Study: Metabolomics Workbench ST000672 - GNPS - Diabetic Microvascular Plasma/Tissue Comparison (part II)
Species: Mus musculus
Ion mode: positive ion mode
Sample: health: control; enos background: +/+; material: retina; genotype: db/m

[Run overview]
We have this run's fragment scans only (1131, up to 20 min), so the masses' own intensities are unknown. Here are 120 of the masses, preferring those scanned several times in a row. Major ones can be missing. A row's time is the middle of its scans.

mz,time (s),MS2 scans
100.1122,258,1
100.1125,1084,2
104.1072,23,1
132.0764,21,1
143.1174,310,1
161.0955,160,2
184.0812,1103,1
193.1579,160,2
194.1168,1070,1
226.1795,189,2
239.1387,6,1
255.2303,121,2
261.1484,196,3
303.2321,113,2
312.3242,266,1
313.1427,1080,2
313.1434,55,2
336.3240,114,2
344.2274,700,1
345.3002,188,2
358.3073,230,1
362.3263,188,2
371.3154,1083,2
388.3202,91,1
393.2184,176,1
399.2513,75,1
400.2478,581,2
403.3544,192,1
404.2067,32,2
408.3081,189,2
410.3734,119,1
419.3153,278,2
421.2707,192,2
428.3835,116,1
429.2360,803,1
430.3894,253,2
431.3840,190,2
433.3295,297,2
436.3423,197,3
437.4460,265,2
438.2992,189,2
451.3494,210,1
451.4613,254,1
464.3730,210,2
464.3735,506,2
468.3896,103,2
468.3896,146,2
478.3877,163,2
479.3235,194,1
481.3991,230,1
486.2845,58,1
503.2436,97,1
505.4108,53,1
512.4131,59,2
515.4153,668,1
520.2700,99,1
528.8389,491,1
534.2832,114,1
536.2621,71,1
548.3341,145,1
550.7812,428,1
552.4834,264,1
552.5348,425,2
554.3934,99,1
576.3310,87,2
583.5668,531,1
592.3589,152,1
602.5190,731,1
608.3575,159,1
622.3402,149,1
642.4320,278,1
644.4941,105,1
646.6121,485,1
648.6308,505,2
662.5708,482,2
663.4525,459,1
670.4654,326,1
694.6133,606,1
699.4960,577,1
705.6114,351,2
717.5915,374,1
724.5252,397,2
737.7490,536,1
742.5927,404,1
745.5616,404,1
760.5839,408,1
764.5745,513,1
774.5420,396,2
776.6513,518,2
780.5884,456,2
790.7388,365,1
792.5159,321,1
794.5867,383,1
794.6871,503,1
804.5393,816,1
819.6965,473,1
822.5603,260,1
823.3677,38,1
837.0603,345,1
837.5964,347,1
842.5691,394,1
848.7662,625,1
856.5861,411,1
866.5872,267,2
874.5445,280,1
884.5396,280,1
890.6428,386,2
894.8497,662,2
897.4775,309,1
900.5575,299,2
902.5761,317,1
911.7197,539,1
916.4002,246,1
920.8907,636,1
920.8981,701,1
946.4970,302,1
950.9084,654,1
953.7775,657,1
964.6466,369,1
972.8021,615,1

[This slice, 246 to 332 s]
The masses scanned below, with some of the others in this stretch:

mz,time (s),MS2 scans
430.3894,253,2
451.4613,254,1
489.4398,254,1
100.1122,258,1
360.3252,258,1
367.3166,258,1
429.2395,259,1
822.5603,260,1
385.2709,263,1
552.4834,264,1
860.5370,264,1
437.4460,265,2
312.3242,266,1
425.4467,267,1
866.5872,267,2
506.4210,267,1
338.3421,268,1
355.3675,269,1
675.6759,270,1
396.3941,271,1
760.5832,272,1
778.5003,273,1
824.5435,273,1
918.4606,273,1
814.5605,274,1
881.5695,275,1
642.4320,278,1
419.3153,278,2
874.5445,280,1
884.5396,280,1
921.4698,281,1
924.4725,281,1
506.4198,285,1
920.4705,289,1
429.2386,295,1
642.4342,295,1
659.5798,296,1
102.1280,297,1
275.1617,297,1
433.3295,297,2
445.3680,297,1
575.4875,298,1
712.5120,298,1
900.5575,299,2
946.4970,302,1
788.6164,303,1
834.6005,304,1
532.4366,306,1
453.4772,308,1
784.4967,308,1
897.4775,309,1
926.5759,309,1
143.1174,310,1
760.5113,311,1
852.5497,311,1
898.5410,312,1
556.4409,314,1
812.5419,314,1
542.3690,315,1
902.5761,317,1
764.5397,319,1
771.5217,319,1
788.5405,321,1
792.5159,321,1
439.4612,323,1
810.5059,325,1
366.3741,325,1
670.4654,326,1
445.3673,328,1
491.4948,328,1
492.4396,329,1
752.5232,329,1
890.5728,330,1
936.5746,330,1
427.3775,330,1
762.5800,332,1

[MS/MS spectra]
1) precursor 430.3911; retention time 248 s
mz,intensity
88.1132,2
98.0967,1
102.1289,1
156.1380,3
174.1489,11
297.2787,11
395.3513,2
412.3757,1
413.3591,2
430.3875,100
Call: C25H52NO4+; most likely C25H51NO4 as [M+H]+. No structure assigned. Likely class: Fatty Acyls.
Fragment ions: 98.0967 C6H12N+ | 156.1380 C9H18NO+ | 174.1489 C9H20NO2+ | 297.2787 C19H37O2+ (C6H15NO2 lost) | 395.3513 C25H47O3+ (H2O + NH3 lost) | 430.3875 C25H52NO4+ precursor
Ranked candidates for C25H51NO4 [M+H]+: CCCCCCCCCCCCCCCC(=O)OC(C)CN(CC(C)O)CC(C)O (in silico), p=0.17 | none of these, p=0.83

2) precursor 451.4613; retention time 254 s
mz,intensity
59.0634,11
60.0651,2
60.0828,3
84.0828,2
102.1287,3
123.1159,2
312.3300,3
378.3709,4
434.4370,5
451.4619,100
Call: C29H59N2O+; most likely C29H58N2O as [M+H]+. No structure assigned.

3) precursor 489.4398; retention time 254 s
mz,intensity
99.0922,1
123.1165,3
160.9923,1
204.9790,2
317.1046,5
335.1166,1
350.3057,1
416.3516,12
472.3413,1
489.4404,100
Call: Ion formula probably C31H57N2O2+.
Fragment ions: 99.0922 C5H11N2+ | 123.1165 C9H15+ | 350.3057 C22H40NO2+ (C9H17N lost) | 416.3516 C27H46NO2+ (C4H11N lost) | 489.4404 C31H57N2O2+ precursor

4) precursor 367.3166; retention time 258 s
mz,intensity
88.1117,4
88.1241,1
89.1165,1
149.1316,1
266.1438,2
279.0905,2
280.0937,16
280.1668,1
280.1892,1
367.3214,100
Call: Low-mass fragments fit 149.1316 C11H17+, 88.1117 C5H14N+.

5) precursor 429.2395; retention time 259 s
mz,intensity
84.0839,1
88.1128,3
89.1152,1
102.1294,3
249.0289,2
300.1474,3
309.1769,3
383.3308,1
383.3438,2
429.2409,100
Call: Ion formula probably C24H38KO4+. This ion alone may not settle the call.

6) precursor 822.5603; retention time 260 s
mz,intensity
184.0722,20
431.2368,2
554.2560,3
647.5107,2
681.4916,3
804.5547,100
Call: Probably PC 38:6;O, C46H80NO9P, as [M+H]+.
Fragment ions: 804.5547 C46H79NO8P+ (H2O lost)

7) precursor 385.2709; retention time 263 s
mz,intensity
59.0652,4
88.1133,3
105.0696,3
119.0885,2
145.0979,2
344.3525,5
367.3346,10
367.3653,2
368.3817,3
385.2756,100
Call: Low-mass fragments fit 105.0696 C8H9+.

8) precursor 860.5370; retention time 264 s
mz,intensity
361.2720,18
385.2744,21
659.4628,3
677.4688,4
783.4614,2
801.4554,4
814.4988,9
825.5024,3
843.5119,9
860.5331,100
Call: Mass differences fit NH3 to 843.5119, H2O + NH3 to 825.5024, C2H6O to 814.4988.

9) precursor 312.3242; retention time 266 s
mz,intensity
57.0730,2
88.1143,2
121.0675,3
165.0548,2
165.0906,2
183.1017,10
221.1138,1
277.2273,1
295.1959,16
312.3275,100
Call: Ion formula probably C20H42NO+. This spectrum alone may not be enough to confirm it.

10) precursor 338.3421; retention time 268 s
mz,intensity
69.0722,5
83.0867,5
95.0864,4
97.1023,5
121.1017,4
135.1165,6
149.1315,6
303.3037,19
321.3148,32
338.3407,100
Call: Composition C22H44NO+; not identified further. Likely class: Fatty Acyls.
Fragment ions: 95.0864 C7H11+ | 121.1017 C9H13+ | 135.1165 C10H15+ | 149.1315 C11H17+ | 303.3037 C22H39+ (H2O + NH3 lost) | 321.3148 C22H41O+ (NH3 lost) | 338.3407 C22H44NO+ precursor

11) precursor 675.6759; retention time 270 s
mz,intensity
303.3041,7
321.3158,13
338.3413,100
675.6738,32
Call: Composition C44H87N2O2+; not identified further. Likely class: Fatty Acyls.
Fragment ions: 303.3041 C22H39+ | 321.3158 C22H41O+ | 338.3413 C22H44NO+ | 675.6738 C44H87N2O2+ precursor

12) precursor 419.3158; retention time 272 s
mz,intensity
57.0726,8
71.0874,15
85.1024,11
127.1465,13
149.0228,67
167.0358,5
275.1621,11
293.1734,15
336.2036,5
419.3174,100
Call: Ion formula probably C26H43O4+. Likely class: Benzene and substituted derivatives. A better scan would help confirm this.
Fragment ions: 149.0228 C8H5O3+ | 293.1734 C17H25O4+ (C9H18 lost) | 419.3174 C26H43O4+ precursor
Ranked candidates for C26H42O4 [M+H]+: Diisononyl phthalate, CC(C)CCCCCCOC(=O)c1ccccc1C(=O)OCCCCCCC(C)C, p=0.09 | bis(4,6-dimethylheptyl) benzene-1,2-dicarboxylate, CC(C)CC(C)CCCOC(=O)c1ccccc1C(=O)OCCCC(C)CC(C)C, p=0.03 | none of these, p=0.88

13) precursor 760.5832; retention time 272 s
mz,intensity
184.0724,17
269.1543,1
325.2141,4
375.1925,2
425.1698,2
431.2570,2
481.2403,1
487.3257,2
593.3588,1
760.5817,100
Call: [M+H]+ of PC 34:1, C42H82NO8P (rule-based lipid annotation).
Fragment ions: 184.0724 C5H15NO4P+ | 269.1543 C18H21O2+ | 325.2141 C15H34O5P+ | 375.1925 C18H32O6P+ | 431.2570 C22H40O6P+ | 760.5817 C42H83NO8P+ precursor

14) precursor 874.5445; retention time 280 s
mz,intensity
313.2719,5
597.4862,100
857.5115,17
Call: Lipid: PI 36:5 (C45H77O13P, [M+NH4]+). Only the total of carbons and double bonds is known.
Fragment ions: 313.2719 C19H37O3+

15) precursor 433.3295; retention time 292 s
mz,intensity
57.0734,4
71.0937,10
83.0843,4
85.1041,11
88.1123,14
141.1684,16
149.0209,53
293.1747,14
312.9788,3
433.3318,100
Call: Composition C27H45O4+; not identified further.

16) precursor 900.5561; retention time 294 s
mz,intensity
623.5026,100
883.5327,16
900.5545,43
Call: C47H83NO13P+; most likely C47H79O13P as [M+NH4]+. No structure assigned. Likely class: Glycerophospholipids.
Fragment ions: 883.5327 C47H80O13P+ (NH3 lost) | 900.5545 C47H83NO13P+ precursor

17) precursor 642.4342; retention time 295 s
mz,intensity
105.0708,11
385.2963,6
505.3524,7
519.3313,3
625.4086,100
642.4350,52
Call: Ion formula probably C38H60NO7+.
Fragment ions: 105.0708 C8H9+ | 385.2963 C22H41O5+ | 505.3524 C30H49O6+ (C8H11NO lost) | 625.4086 C38H57O7+ (NH3 lost) | 642.4350 C38H60NO7+ precursor
Ranked candidates for C38H56O7 [M+NH4]+: CCCCCCCCCCCCCCCC(=O)OCC(O)C1OC(c2ccc(C)cc2)OC2COC(c3ccc(C)cc3)OC21 (in silico), p=0.10 | none of these, p=0.90

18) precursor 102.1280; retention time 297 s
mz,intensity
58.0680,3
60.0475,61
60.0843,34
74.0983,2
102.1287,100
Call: Ion formula probably C6H16N+.

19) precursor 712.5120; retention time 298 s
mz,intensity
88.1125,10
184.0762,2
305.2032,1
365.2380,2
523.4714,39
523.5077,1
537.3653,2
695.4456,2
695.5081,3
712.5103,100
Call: Precursor ion composition C36H75NO10P+; no structure assigned.
Fragment ions: 88.1125 C5H14N+ | 184.0762 C12H10NO+ | 523.4714 C33H63O4+ | 712.5103 C36H75NO10P+ precursor

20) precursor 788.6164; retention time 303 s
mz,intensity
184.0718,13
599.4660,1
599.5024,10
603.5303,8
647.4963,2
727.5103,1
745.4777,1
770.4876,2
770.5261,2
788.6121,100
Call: Fragments are those of a phosphatidylcholine. Mass fits PC 36:1, C44H86NO8P, as [M+H]+.
Fragment ions: 599.4660 C31H68O8P+ (C13H19N lost) | 788.6121 C44H87NO8P+ precursor

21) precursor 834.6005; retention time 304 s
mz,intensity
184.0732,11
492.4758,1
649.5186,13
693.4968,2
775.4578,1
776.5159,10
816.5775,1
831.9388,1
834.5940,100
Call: PC 40:6, C48H84NO8P, [M+H]+; phosphatidylcholine by its class-specific fragments.
Fragment ions: 184.0732 C5H15NO4P+ | 492.4758 C32H62NO2+ | 834.5940 C48H85NO8P+ precursor

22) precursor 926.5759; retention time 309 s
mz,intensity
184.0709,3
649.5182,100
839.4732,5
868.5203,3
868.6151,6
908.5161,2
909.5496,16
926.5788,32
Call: Level 3: PI 40:7 | C49H81O13P | [M+NH4]+.
Fragment ions: 839.4732 C44H72O13P+ (C5H13N lost) | 909.5496 C49H82O13P+ (NH3 lost) | 926.5788 C49H85NO13P+ precursor

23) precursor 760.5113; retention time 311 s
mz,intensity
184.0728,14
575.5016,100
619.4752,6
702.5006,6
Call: PS 34:2, C40H74NO10P, [M+H]+; phosphatidylserine by its class-specific fragments. Sum composition; the individual chains are not resolved.
Fragment ions: 575.5016 C37H67O4+ (C3H8NO6P lost)

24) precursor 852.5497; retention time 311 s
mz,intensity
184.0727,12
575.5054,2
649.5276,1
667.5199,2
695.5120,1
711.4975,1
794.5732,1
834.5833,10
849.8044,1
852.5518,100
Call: PC 42:11, C50H78NO8P, [M+H]+; phosphatidylcholine by its class-specific fragments.
Fragment ions: 184.0727 C5H15NO4P+ | 575.5054 C37H67O4+ | 667.5199 C43H72O3P+ (C7H7NO5 lost) | 852.5518 C50H79NO8P+ precursor

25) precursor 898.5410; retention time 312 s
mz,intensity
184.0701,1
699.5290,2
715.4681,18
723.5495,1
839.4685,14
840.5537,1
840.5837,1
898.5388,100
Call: Ion formula probably C45H82NNaO13P+. This ion alone may not settle the call.
Fragment ions: 839.4685 C42H73NaO13P+ (C3H9N lost) | 898.5388 C45H82NNaO13P+ precursor

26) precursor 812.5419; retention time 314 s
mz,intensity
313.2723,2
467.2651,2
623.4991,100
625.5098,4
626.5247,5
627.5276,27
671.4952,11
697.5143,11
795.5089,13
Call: [M+NH4]+ of PG 38:6, C44H75O10P (rule-based lipid annotation).
Fragment ions: 623.4991 C34H72O7P+ (C10H7NO3 lost) | 626.5247 C37H73NO4P+ (C7H6O6 lost) | 697.5143 C40H74O7P+ (C4H5NO3 lost)

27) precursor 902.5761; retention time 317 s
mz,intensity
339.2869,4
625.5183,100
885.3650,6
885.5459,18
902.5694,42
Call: Level 3: PI 38:5 | C47H81O13P | [M+NH4]+.
Fragment ions: 885.5459 C47H82O13P+ (NH3 lost) | 902.5694 C47H85NO13P+ precursor

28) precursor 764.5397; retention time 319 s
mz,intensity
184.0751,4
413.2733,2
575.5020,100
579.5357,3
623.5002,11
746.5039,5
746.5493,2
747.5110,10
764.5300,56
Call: phosphatidylglycerol (or its isomer BMP); PG 34:2; C40H75O10P; [M+NH4]+.
Fragment ions: 575.5020 C37H67O4+ | 623.5002 C34H72O7P+ (C6H7NO3 lost)

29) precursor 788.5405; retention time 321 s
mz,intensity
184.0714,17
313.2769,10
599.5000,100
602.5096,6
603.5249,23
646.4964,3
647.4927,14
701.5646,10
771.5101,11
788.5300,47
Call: [M+NH4]+ of PG 36:4, C42H75O10P (rule-based lipid annotation).
Fragment ions: 599.5000 C39H67O4+

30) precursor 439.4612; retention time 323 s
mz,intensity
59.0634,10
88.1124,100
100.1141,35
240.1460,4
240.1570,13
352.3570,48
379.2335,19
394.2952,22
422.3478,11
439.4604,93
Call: Composition C28H59N2O+; not identified further. A better scan would help confirm this.
Fragment ions: 88.1124 C5H14N+ | 352.3570 C23H46NO+ (C5H13N lost) | 439.4604 C28H59N2O+ precursor

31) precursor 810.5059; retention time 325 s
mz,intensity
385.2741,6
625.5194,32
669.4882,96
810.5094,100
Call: Level 3: PE 42:11 | C47H72NO8P | [M+H]+. Only the total of carbons and double bonds is known.
Fragment ions: 385.2741 C25H37O3+ | 625.5194 C41H69O4+ (C6H4NO4P lost) | 669.4882 C45H65O4+ (C2H8NO4P lost) | 810.5094 C47H73NO8P+ precursor

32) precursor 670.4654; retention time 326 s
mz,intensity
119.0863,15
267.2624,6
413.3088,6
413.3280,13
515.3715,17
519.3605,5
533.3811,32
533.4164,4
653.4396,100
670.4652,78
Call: C40H64NO7+; most likely C40H60O7 as [M+NH4]+. No structure assigned.
Fragment ions: 119.0863 C9H11+ | 413.3280 C24H45O5+ | 515.3715 C32H51O5+ (C8H13NO2 lost) | 533.3811 C32H53O6+ (C8H11NO lost) | 653.4396 C40H61O7+ (NH3 lost) | 670.4652 C40H64NO7+ precursor

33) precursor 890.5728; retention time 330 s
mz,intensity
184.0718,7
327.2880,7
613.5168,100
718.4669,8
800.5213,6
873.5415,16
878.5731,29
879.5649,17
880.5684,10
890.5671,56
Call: Precursor ion composition C46H85NO13P+; no structure assigned.
Fragment ions: 327.2880 C20H39O3+ | 613.5168 C40H69O4+ | 718.4669 C37H69NO10P+ (C9H16O3 lost) | 800.5213 C46H75NO8P+ | 890.5671 C46H85NO13P+ precursor

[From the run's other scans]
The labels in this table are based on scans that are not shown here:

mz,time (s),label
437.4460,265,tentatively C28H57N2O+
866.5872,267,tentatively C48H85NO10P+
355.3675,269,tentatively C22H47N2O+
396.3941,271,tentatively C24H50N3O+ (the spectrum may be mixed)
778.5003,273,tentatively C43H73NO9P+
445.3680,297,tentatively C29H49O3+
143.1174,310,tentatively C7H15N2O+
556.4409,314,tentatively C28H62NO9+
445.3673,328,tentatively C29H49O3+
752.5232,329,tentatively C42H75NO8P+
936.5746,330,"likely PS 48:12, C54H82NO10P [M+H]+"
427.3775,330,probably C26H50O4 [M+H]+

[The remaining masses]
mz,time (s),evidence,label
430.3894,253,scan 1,probably C25H51NO4 [M+H]+
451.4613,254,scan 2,probably C29H58N2O [M+H]+
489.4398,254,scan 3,tentatively C31H57N2O2+
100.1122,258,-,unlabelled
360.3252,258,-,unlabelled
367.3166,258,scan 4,unlabelled
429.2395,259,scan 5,tentatively C24H38KO4+
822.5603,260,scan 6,"likely PC 38:6;O, C46H80NO9P [M+H]+"
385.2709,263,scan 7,unlabelled
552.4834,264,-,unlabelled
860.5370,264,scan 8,unlabelled
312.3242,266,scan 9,tentatively C20H42NO+
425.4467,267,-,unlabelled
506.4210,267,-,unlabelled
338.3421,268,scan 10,C22H44NO+
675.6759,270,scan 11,C44H87N2O2+
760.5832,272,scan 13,"PC 34:1, C42H82NO8P [M+H]+"
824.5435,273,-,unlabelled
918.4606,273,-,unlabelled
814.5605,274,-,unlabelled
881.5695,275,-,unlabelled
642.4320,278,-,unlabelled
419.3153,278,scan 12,tentatively C26H43O4+
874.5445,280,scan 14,"PI 36:5, C45H77O13P [M+NH4]+"
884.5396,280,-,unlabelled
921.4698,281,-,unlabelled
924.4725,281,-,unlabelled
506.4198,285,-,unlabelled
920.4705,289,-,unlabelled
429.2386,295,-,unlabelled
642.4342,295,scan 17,tentatively C38H60NO7+
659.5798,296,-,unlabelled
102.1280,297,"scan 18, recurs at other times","tentatively C6H16N+ (perhaps background, or a peak's tail)"
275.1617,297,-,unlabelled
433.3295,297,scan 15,probably C27H45O4+
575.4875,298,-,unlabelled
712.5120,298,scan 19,C36H75NO10P+
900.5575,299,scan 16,probably C47H79O13P [M+NH4]+
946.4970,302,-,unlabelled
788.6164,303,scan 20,"PC 36:1, C44H86NO8P [M+H]+"
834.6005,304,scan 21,"PC 40:6, C48H84NO8P [M+H]+"
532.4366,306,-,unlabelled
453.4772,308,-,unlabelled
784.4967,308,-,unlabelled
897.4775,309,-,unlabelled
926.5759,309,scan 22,"PI 40:7, C49H81O13P [M+NH4]+"
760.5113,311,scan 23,"PS 34:2, C40H74NO10P [M+H]+"
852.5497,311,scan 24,"PC 42:11, C50H78NO8P [M+H]+"
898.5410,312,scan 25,tentatively C45H82NNaO13P+
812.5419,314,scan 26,"PG 38:6 or its isomer BMP, C44H75O10P [M+NH4]+"
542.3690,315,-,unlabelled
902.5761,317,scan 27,"PI 38:5, C47H81O13P [M+NH4]+"
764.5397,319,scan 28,"PG 34:2 or its isomer BMP, C40H75O10P [M+NH4]+"
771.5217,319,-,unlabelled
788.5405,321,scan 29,"PG 36:4 or its isomer BMP, C42H75O10P [M+NH4]+"
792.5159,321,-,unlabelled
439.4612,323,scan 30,probably C28H59N2O+
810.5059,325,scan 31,"PE 42:11, C47H72NO8P [M+H]+"
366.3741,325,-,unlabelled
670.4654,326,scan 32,probably C40H60O7 [M+NH4]+
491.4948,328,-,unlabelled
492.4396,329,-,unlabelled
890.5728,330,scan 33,C46H85NO13P+
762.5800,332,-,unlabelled